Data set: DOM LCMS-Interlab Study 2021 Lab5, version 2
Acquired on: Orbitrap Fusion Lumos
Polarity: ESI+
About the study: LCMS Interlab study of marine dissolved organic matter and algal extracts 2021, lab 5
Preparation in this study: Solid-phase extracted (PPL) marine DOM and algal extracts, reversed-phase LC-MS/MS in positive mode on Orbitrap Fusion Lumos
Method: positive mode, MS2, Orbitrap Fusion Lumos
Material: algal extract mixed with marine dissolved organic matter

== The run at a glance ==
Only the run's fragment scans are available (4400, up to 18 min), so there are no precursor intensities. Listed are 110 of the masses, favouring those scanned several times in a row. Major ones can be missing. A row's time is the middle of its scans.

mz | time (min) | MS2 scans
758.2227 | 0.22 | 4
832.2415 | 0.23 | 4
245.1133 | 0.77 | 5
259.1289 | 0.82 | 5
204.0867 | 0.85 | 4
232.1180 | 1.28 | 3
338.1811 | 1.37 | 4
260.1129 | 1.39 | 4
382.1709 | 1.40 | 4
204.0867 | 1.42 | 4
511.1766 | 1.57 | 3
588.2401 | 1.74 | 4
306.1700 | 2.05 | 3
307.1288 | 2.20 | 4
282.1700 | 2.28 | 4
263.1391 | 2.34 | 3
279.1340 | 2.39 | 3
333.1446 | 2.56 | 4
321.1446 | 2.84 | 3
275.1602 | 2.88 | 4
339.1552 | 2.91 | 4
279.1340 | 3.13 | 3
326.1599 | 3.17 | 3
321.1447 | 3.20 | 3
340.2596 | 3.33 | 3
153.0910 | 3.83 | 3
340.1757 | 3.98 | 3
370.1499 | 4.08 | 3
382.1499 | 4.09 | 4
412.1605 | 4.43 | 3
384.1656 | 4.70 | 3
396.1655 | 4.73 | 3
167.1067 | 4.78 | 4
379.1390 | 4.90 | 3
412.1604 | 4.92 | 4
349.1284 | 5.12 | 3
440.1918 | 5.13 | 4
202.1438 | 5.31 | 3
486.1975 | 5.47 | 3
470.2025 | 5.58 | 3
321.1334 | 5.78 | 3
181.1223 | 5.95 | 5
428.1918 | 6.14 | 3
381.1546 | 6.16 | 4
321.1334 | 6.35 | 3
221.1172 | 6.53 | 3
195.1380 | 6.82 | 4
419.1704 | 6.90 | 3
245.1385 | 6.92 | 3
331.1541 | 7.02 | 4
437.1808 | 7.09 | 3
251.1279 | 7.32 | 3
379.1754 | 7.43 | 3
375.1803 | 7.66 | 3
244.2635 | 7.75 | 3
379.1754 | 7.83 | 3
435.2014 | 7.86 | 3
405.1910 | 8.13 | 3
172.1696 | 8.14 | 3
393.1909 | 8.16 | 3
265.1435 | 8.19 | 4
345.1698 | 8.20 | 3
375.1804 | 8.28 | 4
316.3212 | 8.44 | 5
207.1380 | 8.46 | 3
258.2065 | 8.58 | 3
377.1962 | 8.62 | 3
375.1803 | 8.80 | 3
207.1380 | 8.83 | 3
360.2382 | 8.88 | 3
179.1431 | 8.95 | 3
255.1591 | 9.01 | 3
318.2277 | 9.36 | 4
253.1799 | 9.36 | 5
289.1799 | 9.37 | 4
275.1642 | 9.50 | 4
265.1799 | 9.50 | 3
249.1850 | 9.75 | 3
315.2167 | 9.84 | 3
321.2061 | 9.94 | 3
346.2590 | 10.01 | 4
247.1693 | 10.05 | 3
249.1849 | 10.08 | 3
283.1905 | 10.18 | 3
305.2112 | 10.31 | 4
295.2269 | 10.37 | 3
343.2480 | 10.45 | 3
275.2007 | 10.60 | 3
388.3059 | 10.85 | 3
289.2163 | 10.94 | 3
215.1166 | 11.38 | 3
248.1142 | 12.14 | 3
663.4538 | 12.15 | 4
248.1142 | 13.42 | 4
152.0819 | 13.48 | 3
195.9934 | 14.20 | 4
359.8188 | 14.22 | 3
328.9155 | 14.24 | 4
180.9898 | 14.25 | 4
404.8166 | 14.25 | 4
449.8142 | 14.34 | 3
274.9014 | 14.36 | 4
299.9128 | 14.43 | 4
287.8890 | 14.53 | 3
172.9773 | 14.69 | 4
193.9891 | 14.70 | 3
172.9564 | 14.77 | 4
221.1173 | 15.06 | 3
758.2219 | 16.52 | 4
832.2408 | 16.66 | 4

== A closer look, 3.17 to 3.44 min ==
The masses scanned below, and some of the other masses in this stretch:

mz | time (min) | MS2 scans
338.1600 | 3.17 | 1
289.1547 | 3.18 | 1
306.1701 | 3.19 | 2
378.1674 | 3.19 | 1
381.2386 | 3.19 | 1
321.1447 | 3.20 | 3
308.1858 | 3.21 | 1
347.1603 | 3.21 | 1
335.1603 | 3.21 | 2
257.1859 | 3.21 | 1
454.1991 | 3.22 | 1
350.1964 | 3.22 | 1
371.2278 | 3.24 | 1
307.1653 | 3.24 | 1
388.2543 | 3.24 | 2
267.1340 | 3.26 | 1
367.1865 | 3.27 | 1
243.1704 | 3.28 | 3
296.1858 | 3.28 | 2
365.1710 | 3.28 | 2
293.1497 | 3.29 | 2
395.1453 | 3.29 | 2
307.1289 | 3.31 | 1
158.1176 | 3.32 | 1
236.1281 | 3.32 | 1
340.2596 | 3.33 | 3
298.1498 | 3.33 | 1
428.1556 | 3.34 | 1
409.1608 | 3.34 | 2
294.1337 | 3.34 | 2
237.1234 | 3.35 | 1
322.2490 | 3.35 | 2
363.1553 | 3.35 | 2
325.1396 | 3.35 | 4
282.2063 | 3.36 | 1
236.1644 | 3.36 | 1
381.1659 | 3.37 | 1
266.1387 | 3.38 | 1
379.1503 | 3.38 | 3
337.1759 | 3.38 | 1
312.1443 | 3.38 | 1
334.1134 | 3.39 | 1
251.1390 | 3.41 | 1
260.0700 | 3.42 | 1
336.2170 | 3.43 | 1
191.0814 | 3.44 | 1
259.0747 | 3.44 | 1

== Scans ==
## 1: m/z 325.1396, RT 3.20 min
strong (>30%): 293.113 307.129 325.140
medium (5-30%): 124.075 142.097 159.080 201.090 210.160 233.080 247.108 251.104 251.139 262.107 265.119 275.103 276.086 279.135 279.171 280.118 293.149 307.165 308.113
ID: Composition C15H21N2O6+; not identified further. Confidence 1.00.
Annotated peaks:
  124.075 = C7H10NO+
  159.080 = C11H11O+ (loss of C4H10N2O5)
  201.090 = C13H13O2+ (loss of C2H8N2O4)
  233.080 = C13H13O4+ (loss of C2H8N2O2)
  247.108 = C13H15N2O3+ (loss of C2H6O3)
  251.139 = C13H19N2O3+ (loss of C2H2O3)
  262.107 = C14H16NO4+ (loss of CH5NO2)
  265.119 = C13H17N2O4+ (loss of C2H4O2)
  275.103 = C14H15N2O4+
  276.086 = C14H14NO5+
  280.118 = C14H18NO5+ (loss of CH3NO)
  293.113 = C14H17N2O5+ (loss of CH4O)
  307.129 = C15H19N2O5+ (loss of H2O)
  308.113 = C15H18NO6+ (loss of NH3)
  325.140 = C15H21N2O6+ (precursor)

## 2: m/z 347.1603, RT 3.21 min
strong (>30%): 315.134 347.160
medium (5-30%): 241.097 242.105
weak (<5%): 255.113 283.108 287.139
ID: Composition C18H23N2O5+; not identified further. Confidence 1.00.
Annotated peaks:
  241.097 = C14H13N2O2+ (loss of C4H10O3)
  283.108 = C16H15N2O3+
  287.139 = C16H19N2O3+ (loss of C2H4O2)
  315.134 = C17H19N2O4+ (loss of CH4O)
  347.160 = C18H23N2O5+ (precursor)

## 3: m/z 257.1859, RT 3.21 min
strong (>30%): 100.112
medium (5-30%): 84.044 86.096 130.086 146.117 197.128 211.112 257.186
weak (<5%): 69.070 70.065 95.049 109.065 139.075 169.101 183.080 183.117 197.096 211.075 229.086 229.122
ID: Composition C13H25N2O3+; not identified further. Confidence 0.99.
Annotated peaks:
  69.070 = C5H9+ (loss of C8H16N2O3)
  84.044 = C4H6NO+ (loss of C9H19NO2)
  86.096 = C5H12N+ (loss of C8H13NO3)
  100.112 = C6H14N+ (loss of C7H11NO3)
  130.086 = C6H12NO2+ (loss of C7H13NO)
  146.117 = C7H16NO2+ (loss of C6H9NO)
  197.128 = C10H17N2O2+ (loss of C3H8O)
  257.186 = C13H25N2O3+ (precursor)

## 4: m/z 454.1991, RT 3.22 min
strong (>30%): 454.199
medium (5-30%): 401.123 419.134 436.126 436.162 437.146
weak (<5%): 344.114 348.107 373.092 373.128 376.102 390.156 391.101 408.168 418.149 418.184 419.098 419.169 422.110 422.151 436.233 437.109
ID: Unknown.

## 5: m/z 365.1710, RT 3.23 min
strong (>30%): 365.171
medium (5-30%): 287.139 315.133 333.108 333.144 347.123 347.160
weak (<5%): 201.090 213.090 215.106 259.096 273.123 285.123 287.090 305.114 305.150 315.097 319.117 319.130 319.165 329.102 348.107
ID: Composition C18H25N2O6+; not identified further. Confidence 0.97.
Annotated peaks:
  201.090 = C13H13O2+ (loss of C5H12N2O4)
  213.090 = C14H13O2+ (loss of C4H12N2O4)
  215.106 = C14H15O2+ (loss of C4H10N2O4)
  259.096 = C15H15O4+ (loss of C3H10N2O2)
  273.123 = C15H17N2O3+ (loss of C3H8O3)
  285.123 = C16H17N2O3+
  287.090 = C16H15O5+
  287.139 = C16H19N2O3+ (loss of C2H6O3)
  305.114 = C15H17N2O5+ (loss of C3H8O)
  305.150 = C16H21N2O4+ (loss of C2H4O2)
  315.133 = C17H19N2O4+
  319.117 = C17H19O6+ (loss of CH6N2)
  319.165 = C17H23N2O4+ (loss of CH2O2)
  333.144 = C17H21N2O5+ (loss of CH4O)
  347.160 = C18H23N2O5+ (loss of H2O)
  365.171 = C18H25N2O6+ (precursor)

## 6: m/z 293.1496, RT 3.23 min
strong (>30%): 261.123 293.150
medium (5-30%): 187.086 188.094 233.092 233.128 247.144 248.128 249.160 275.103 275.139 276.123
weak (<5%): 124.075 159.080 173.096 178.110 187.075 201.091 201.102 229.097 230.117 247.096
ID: Composition C15H21N2O4+; not identified further. Confidence 0.99.
Annotated peaks:
  124.075 = C7H10NO+ (loss of C8H11NO3)
  159.080 = C11H11O+ (loss of C4H10N2O3)
  173.096 = C12H13O+ (loss of C3H8N2O3)
  187.075 = C12H11O2+ (loss of C3H10N2O2)
  187.086 = C11H11N2O+ (loss of C4H10O3)
  188.094 = C11H12N2O+•
  201.091 = C13H13O2+ (loss of C2H8N2O2)
  201.102 = C12H13N2O+ (loss of C3H8O3)
  229.097 = C13H13N2O2+
  230.117 = C14H16NO2+ (loss of CH5NO2)
  233.092 = C12H13N2O3+ (loss of C3H8O)
  233.128 = C13H17N2O2+ (loss of C2H4O2)
  247.096 = C14H15O4+ (loss of CH6N2)
  247.144 = C14H19N2O2+ (loss of CH2O2)
  248.128 = C14H18NO3+ (loss of CH3NO)
  249.160 = C14H21N2O2+ (loss of CO2)
  261.123 = C14H17N2O3+ (loss of CH4O)
  275.139 = C15H19N2O3+ (loss of H2O)
  276.123 = C15H18NO4+ (loss of NH3)
  293.150 = C15H21N2O4+ (precursor)

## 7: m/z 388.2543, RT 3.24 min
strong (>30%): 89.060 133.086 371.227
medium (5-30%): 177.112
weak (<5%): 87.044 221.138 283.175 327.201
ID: C16H34O9, seen as [M+NH4]+; assigned to Octaethylene glycol, OCCOCCOCCOCCOCCOCCOCCOCCO. Confidence 0.92.
Annotated peaks:
  89.060 = C4H9O2+ (piece *CCOCCO)
  133.086 = C6H13O3+ (piece *CCOCCOCCO)
  177.112 = C8H17O4+ (piece *CCOCCOCCOCCO)
  283.175 = C12H27O7+ (piece *OCCOCCOCCOCCOCCOCCO)
  327.201 = C14H31O8+ (piece *OCCOCCOCCOCCOCCOCCOCCO)
  371.227 = C16H35O9+ (loss of NH3)
Structure candidates for C16H34O9 [M+NH4]+, most likely first:
  Octaethylene glycol, OCCOCCOCCOCCOCCOCCOCCOCCO 0.92
  something else 0.08

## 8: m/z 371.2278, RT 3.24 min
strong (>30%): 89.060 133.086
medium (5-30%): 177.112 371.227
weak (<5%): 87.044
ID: Elutes with scan 7, and the two masses fit one molecule, C16H34O9, as [M+NH4]+ there and [M+H]+ here. So this ion is probably C16H35O9+.
Annotated peaks:
  89.060 = C4H9O2+
  133.086 = C6H13O3+
  177.112 = C8H17O4+ (loss of C8H18O5)
  371.227 = C16H35O9+ (precursor)

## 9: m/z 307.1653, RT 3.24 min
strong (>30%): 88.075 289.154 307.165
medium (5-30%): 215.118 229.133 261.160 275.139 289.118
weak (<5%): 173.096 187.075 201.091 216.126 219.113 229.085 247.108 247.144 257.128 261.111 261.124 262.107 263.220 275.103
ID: Composition C16H23N2O4+; not identified further. Confidence 1.00.
Annotated peaks:
  88.075 = C4H10NO+
  173.096 = C12H13O+ (loss of C4H10N2O3)
  187.075 = C12H11O2+ (loss of C4H12N2O2)
  201.091 = C13H13O2+ (loss of C3H10N2O2)
  215.118 = C13H15N2O+ (loss of C3H8O3)
  216.126 = C13H16N2O+•
  219.113 = C12H15N2O2+ (loss of C4H8O2)
  229.085 = C14H13O3+
  229.133 = C14H17N2O+ (loss of C2H6O3)
  247.108 = C13H15N2O3+ (loss of C3H8O)
  247.144 = C14H19N2O2+ (loss of C2H4O2)
  257.128 = C15H17N2O2+
  261.111 = C15H17O4+ (loss of CH6N2)
  261.124 = C14H17N2O3+ (loss of C2H6O)
  261.160 = C15H21N2O2+ (loss of CH2O2)
  262.107 = C14H16NO4+ (loss of C2H7N)
  275.139 = C15H19N2O3+ (loss of CH4O)
  289.154 = C16H21N2O3+ (loss of H2O)
  307.165 = C16H23N2O4+ (precursor)

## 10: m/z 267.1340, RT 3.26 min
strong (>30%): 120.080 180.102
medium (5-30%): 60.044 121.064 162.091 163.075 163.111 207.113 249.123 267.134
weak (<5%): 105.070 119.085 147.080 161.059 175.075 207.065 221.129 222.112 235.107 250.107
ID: C13H19N2O4+; most likely C13H18N2O4 as [M+H]+. No structure assigned. Confidence 0.95. Likely class: Carboxylic acids and derivatives.
Annotated peaks:
  60.044 = C2H6NO+
  120.080 = C8H10N+ (loss of C5H9NO4)
  121.064 = C8H9O+ (loss of C5H10N2O3)
  162.091 = C10H12NO+ (loss of C3H7NO3)
  163.075 = C10H11O2+ (loss of C3H8N2O2)
  163.111 = C11H15O+ (loss of C2H4N2O3)
  175.075 = C11H11O2+ (loss of C2H8N2O2)
  180.102 = C10H14NO2+ (loss of C3H5NO2)
  207.113 = C11H15N2O2+ (loss of C2H4O2)
  235.107 = C12H15N2O3+ (loss of CH4O)
  249.123 = C13H17N2O3+ (loss of H2O)
  267.134 = C13H19N2O4+ (precursor)
Structure candidates for C13H18N2O4 [M+H]+, most likely first:
  COC(=O)C(Cc1ccccc1)NC(=O)C(N)CO (in silico) 0.19
  COC(=O)C(Cc1ccccc1)NC(=O)C(O)CN 0.04
  something else 0.77

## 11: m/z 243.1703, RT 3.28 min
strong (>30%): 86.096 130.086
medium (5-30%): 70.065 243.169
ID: C12H23N2O3+; most likely C12H22N2O3 as [M+H]+. No structure assigned. Confidence 0.98.
Annotated peaks:
  70.065 = C4H8N+ (loss of C8H15NO3)
  86.096 = C5H12N+ (loss of C7H11NO3)
  130.086 = C6H12NO2+ (loss of C6H11NO)
  243.169 = C12H23N2O3+ (precursor)

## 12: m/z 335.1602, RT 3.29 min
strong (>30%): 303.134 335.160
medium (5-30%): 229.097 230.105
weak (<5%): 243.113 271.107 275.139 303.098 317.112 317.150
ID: Composition C17H23N2O5+; not identified further. Confidence 0.90.
Annotated peaks:
  229.097 = C13H13N2O2+ (loss of C4H10O3)
  271.107 = C15H15N2O3+
  303.134 = C16H19N2O4+ (loss of CH4O)
  335.160 = C17H23N2O5+ (precursor)

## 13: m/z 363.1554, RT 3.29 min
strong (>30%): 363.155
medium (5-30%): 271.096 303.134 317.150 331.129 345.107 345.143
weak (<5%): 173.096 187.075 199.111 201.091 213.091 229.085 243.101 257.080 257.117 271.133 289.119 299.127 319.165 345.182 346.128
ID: Tentative composition C18H23N2O6+. Confidence 0.67.
Annotated peaks:
  173.096 = C12H13O+ (loss of C6H10N2O5)
  187.075 = C12H11O2+ (loss of C6H12N2O4)
  199.111 = C14H15O+ (loss of C4H8N2O5)
  201.091 = C13H13O2+ (loss of C5H10N2O4)
  213.091 = C14H13O2+ (loss of C4H10N2O4)
  229.085 = C14H13O3+ (loss of C4H10N2O3)
  243.101 = C15H15O3+ (loss of C3H8N2O3)
  257.080 = C15H13O4+ (loss of C3H10N2O2)
  257.117 = C16H17O3+ (loss of C2H6N2O3)
  271.096 = C16H15O4+ (loss of C2H8N2O2)
  271.133 = C17H19O3+ (loss of CH4N2O3)
  289.119 = C15H17N2O4+ (loss of C3H6O2)
  303.134 = C16H19N2O4+ (loss of C2H4O2)
  317.150 = C17H21N2O4+ (loss of CH2O2)
  319.165 = C17H23N2O4+ (loss of CO2)
  331.129 = C17H19N2O5+ (loss of CH4O)
  345.143 = C18H21N2O5+ (loss of H2O)
  346.128 = C18H20NO6+ (loss of NH3)
  363.155 = C18H23N2O6+ (precursor)

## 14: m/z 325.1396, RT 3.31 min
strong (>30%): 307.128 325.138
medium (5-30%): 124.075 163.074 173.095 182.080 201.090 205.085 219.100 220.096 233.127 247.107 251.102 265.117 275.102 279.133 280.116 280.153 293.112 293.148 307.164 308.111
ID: Composition C15H21N2O6+; not identified further. Confidence 1.00.
Annotated peaks:
  124.075 = C7H10NO+
  163.074 = C10H11O2+ (loss of C5H10N2O4)
  173.095 = C12H13O+ (loss of C3H8N2O5)
  182.080 = C9H12NO3+ (loss of C6H9NO3)
  201.090 = C13H13O2+ (loss of C2H8N2O4)
  205.085 = C12H13O3+ (loss of C3H8N2O3)
  219.100 = C13H15O3+ (loss of C2H6N2O3)
  220.096 = C12H14NO3+ (loss of C3H7NO3)
  233.127 = C13H17N2O2+ (loss of C2H4O4)
  247.107 = C13H15N2O3+ (loss of C2H6O3)
  251.102 = C12H15N2O4+ (loss of C3H6O2)
  265.117 = C13H17N2O4+ (loss of C2H4O2)
  275.102 = C14H15N2O4+
  279.133 = C14H19N2O4+ (loss of CH2O2)
  293.112 = C14H17N2O5+ (loss of CH4O)
  307.128 = C15H19N2O5+ (loss of H2O)
  325.138 = C15H21N2O6+ (precursor)

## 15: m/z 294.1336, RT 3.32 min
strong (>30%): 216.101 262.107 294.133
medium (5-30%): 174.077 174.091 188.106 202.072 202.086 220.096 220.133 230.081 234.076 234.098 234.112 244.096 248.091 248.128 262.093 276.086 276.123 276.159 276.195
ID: Composition C15H20NO5+; not identified further. Confidence 1.00.
Annotated peaks:
  174.091 = C11H12NO+ (loss of C4H8O4)
  188.106 = C12H14NO+ (loss of C3H6O4)
  202.086 = C12H12NO2+ (loss of C3H8O3)
  216.101 = C13H14NO2+ (loss of C2H6O3)
  220.096 = C12H14NO3+ (loss of C3H6O2)
  220.133 = C13H18NO2+ (loss of C2H2O3)
  230.081 = C13H12NO3+
  234.076 = C12H12NO4+ (loss of C3H8O)
  234.112 = C13H16NO3+ (loss of C2H4O2)
  244.096 = C14H14NO3+
  248.091 = C13H14NO4+ (loss of C2H6O)
  248.128 = C14H18NO3+ (loss of CH2O2)
  262.107 = C14H16NO4+ (loss of CH4O)
  276.123 = C15H18NO4+ (loss of H2O)
  294.133 = C15H20NO5+ (precursor)

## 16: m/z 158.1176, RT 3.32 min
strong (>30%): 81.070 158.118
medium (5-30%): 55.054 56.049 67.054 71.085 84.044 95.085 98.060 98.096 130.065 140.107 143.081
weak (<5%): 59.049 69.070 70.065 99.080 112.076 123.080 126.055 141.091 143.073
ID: C8H16NO2+; most likely C8H15NO2 as [M+H]+. No structure assigned. Confidence 0.88.
Annotated peaks:
  55.054 = C4H7+ (loss of C4H9NO2)
  56.049 = C3H6N+ (loss of C5H10O2)
  59.049 = C3H7O+ (loss of C5H9NO)
  67.054 = C5H7+ (loss of C3H9NO2)
  69.070 = C5H9+ (loss of C3H7NO2)
  70.065 = C4H8N+ (loss of C4H8O2)
  71.085 = C5H11+ (loss of C3H5NO2)
  81.070 = C6H9+ (loss of C2H7NO2)
  84.044 = C4H6NO+ (loss of C4H10O)
  95.085 = C7H11+ (loss of CH5NO2)
  98.060 = C5H8NO+ (loss of C3H8O)
  98.096 = C6H12N+ (loss of C2H4O2)
  99.080 = C6H11O+ (loss of C2H5NO)
  112.076 = C6H10NO+ (loss of C2H6O)
  123.080 = C8H11O+ (loss of H2O + NH3)
  140.107 = C8H14NO+ (loss of H2O)
  141.091 = C8H13O2+ (loss of NH3)
  158.118 = C8H16NO2+ (precursor)

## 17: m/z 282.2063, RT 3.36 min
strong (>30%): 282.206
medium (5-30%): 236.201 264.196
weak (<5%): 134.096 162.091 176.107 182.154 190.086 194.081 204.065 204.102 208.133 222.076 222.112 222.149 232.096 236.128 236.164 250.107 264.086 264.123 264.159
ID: Composition C16H28NO3+; not identified further. Confidence 0.94.
Annotated peaks:
  134.096 = C9H12N+ (loss of C7H16O3)
  182.154 = C11H20NO+ (loss of C5H8O2)
  208.133 = C12H18NO2+ (loss of C4H10O)
  222.149 = C13H20NO2+ (loss of C3H8O)
  236.164 = C14H22NO2+ (loss of C2H6O)
  236.201 = C15H26NO+ (loss of CH2O2)
  264.196 = C16H26NO2+ (loss of H2O)
  282.206 = C16H28NO3+ (precursor)

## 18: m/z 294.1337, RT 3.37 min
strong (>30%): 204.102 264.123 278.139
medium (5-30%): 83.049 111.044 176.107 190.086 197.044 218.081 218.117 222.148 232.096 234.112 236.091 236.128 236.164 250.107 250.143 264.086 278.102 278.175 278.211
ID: Composition C15H20NO5+; not identified further. Confidence 0.97.
Annotated peaks:
  83.049 = C5H7O+
  111.044 = C6H7O2+ (loss of C9H13NO3)
  176.107 = C11H14NO+ (loss of C4H6O4)
  190.086 = C11H12NO2+ (loss of C4H8O3)
  197.044 = C9H9O5+ (loss of C6H11N)
  204.102 = C12H14NO2+ (loss of C3H6O3)
  218.081 = C12H12NO3+ (loss of C3H8O2)
  218.117 = C13H16NO2+ (loss of C2H4O3)
  222.148 = C13H20NO2+ (loss of C2O3)
  232.096 = C13H14NO3+ (loss of C2H6O2)
  234.112 = C13H16NO3+ (loss of C2H4O2)
  236.091 = C12H14NO4+ (loss of C3H6O)
  236.128 = C13H18NO3+ (loss of C2H2O2)
  250.107 = C13H16NO4+ (loss of C2H4O)
  250.143 = C14H20NO3+ (loss of CO2)
  264.086 = C13H14NO5+ (loss of C2H6)
  264.123 = C14H18NO4+ (loss of CH2O)
  278.102 = C14H16NO5+ (loss of CH4)

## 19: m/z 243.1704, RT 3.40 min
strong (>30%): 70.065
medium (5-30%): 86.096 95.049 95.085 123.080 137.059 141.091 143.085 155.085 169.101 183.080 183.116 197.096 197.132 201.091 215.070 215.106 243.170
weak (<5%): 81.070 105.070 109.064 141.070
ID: C12H23N2O3+; most likely C12H22N2O3 as [M+H]+. No structure assigned. Confidence 0.95.
Annotated peaks:
  70.065 = C4H8N+ (loss of C8H15NO3)
  81.070 = C6H9+ (loss of C6H14N2O3)
  86.096 = C5H12N+ (loss of C7H11NO3)
  95.049 = C6H7O+ (loss of C6H16N2O2)
  95.085 = C7H11+ (loss of C5H12N2O3)
  105.070 = C8H9+
  109.064 = C7H9O+ (loss of C5H14N2O2)
  123.080 = C8H11O+ (loss of C4H12N2O2)
  141.091 = C8H13O2+ (loss of C4H10N2O)
  143.085 = C11H11+
  243.170 = C12H23N2O3+ (precursor)

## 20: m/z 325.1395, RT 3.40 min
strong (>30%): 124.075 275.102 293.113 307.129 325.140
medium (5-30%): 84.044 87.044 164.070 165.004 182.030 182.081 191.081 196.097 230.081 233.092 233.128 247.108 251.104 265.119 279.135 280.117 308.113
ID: C15H21N2O6+; most likely C15H20N2O6 as [M+H]+. No structure assigned. Confidence 0.81.
Annotated peaks:
  84.044 = C4H6NO+
  87.044 = C4H7O2+
  124.075 = C7H10NO+
  164.070 = C9H10NO2+ (loss of C6H11NO4)
  182.081 = C9H12NO3+ (loss of C6H9NO3)
  191.081 = C10H11N2O2+ (loss of C5H10O4)
  196.097 = C10H14NO3+ (loss of C5H7NO3)
  230.081 = C13H12NO3+
  233.092 = C12H13N2O3+ (loss of C3H8O3)
  233.128 = C13H17N2O2+ (loss of C2H4O4)
  247.108 = C13H15N2O3+ (loss of C2H6O3)
  275.102 = C14H15N2O4+
  280.117 = C14H18NO5+ (loss of CH3NO)
  293.113 = C14H17N2O5+ (loss of CH4O)
  307.129 = C15H19N2O5+ (loss of H2O)
  308.113 = C15H18NO6+ (loss of NH3)
  325.140 = C15H21N2O6+ (precursor)

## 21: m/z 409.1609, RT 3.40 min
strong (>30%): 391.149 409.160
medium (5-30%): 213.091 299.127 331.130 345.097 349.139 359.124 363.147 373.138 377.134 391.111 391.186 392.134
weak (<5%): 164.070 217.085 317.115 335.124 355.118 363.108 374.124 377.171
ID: C19H25N2O8+; most likely C19H24N2O8 as [M+H]+. No structure assigned. Confidence 0.83.
Annotated peaks:
  164.070 = C9H10NO2+
  213.091 = C14H13O2+ (loss of C5H12N2O6)
  217.085 = C13H13O3+ (loss of C6H12N2O5)
  299.127 = C18H19O4+ (loss of CH6N2O4)
  335.124 = C16H19N2O6+ (loss of C3H6O2)
  345.097 = C18H17O7+
  349.139 = C17H21N2O6+ (loss of C2H4O2)
  359.124 = C18H19N2O6+
  373.138 = C19H21N2O6+ (loss of 2 H2O)
  377.134 = C18H21N2O7+ (loss of CH4O)
  391.149 = C19H23N2O7+ (loss of H2O)
  392.134 = C19H22NO8+ (loss of NH3)
  409.160 = C19H25N2O8+ (precursor)

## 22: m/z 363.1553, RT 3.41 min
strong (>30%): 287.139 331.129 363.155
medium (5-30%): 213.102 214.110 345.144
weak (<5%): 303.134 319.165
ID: Composition C18H23N2O6+; not identified further. Confidence 0.99.
Annotated peaks:
  213.102 = C13H13N2O+ (loss of C5H10O5)
  287.139 = C16H19N2O3+ (loss of C2H4O3)
  331.129 = C17H19N2O5+ (loss of CH4O)
  345.144 = C18H21N2O5+ (loss of H2O)
  363.155 = C18H23N2O6+ (precursor)

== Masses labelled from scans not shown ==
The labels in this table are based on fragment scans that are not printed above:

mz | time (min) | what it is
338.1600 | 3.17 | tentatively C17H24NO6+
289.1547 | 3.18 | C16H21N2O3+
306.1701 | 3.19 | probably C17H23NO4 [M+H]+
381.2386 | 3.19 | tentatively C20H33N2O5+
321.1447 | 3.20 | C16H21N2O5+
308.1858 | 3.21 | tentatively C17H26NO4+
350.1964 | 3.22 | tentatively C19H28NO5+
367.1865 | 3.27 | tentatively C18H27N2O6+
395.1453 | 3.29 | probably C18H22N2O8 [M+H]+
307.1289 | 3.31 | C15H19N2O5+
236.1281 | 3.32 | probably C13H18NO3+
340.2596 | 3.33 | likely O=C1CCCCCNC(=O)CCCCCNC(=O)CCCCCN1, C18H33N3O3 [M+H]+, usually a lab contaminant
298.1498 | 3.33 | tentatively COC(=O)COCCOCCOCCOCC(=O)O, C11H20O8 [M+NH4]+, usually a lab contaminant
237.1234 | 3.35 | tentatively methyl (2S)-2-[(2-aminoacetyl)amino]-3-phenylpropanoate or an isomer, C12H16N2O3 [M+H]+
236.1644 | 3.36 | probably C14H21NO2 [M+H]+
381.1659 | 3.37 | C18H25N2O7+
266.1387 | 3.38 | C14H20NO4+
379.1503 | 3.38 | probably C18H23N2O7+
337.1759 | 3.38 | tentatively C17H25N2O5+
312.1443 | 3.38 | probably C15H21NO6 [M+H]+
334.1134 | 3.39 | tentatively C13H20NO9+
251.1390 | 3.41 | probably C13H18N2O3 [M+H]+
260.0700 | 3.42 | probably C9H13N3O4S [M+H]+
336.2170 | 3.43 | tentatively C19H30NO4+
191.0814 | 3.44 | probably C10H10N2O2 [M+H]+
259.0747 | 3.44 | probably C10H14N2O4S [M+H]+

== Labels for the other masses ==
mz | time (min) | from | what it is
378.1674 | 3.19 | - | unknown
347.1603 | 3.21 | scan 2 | C18H23N2O5+
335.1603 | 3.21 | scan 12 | C17H23N2O5+
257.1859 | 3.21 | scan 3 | C13H25N2O3+
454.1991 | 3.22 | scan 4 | unknown
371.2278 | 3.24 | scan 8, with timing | probably [M+H]+ of the molecule that gives 388.2543 (Octaethylene glycol), usually a lab contaminant
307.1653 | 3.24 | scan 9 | C16H23N2O4+
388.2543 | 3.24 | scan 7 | Octaethylene glycol, C16H34O9 [M+NH4]+, usually a lab contaminant
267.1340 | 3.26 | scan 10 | probably C13H18N2O4 [M+H]+
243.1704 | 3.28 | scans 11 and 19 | probably C12H22N2O3 [M+H]+
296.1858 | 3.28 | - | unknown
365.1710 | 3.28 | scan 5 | C18H25N2O6+
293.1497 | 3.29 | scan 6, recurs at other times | C15H21N2O4+ (perhaps background, or a peak's tail)
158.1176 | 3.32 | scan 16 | probably C8H15NO2 [M+H]+
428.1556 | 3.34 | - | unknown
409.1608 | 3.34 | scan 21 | probably C19H24N2O8 [M+H]+
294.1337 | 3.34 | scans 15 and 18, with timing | probably [M+H-H2O]+ of the molecule that gives 312.1443 (C15H21NO6)
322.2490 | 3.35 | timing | probably [M+H-H2O]+ of the molecule that gives 340.2596 (likely O=C1CCCCCNC(=O)CCCCCNC(=O)CCCCCN1), usually a lab contaminant
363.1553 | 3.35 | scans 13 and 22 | tentatively C18H23N2O6+
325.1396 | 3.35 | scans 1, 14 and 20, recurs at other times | probably C15H20N2O6 [M+H]+ (perhaps background, or a peak's tail)
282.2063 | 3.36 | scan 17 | C16H28NO3+

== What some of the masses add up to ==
- At 3.24 min, 2 masses probably come from one molecule, Octaethylene glycol (C16H34O9), usually a lab contaminant: 388.2543 [M+NH4]+ and 371.2278 [M+H]+.
- At 3.33 min, 2 masses probably come from one molecule, likely O=C1CCCCCNC(=O)CCCCCNC(=O)CCCCCN1 (C18H33N3O3), usually a lab contaminant: 340.2596 [M+H]+ and 322.2490 [M+H-H2O]+.
- At 3.38 min, 2 masses probably come from one molecule, C15H21NO6: 312.1443 [M+H]+ and 294.1337 [M+H-H2O]+.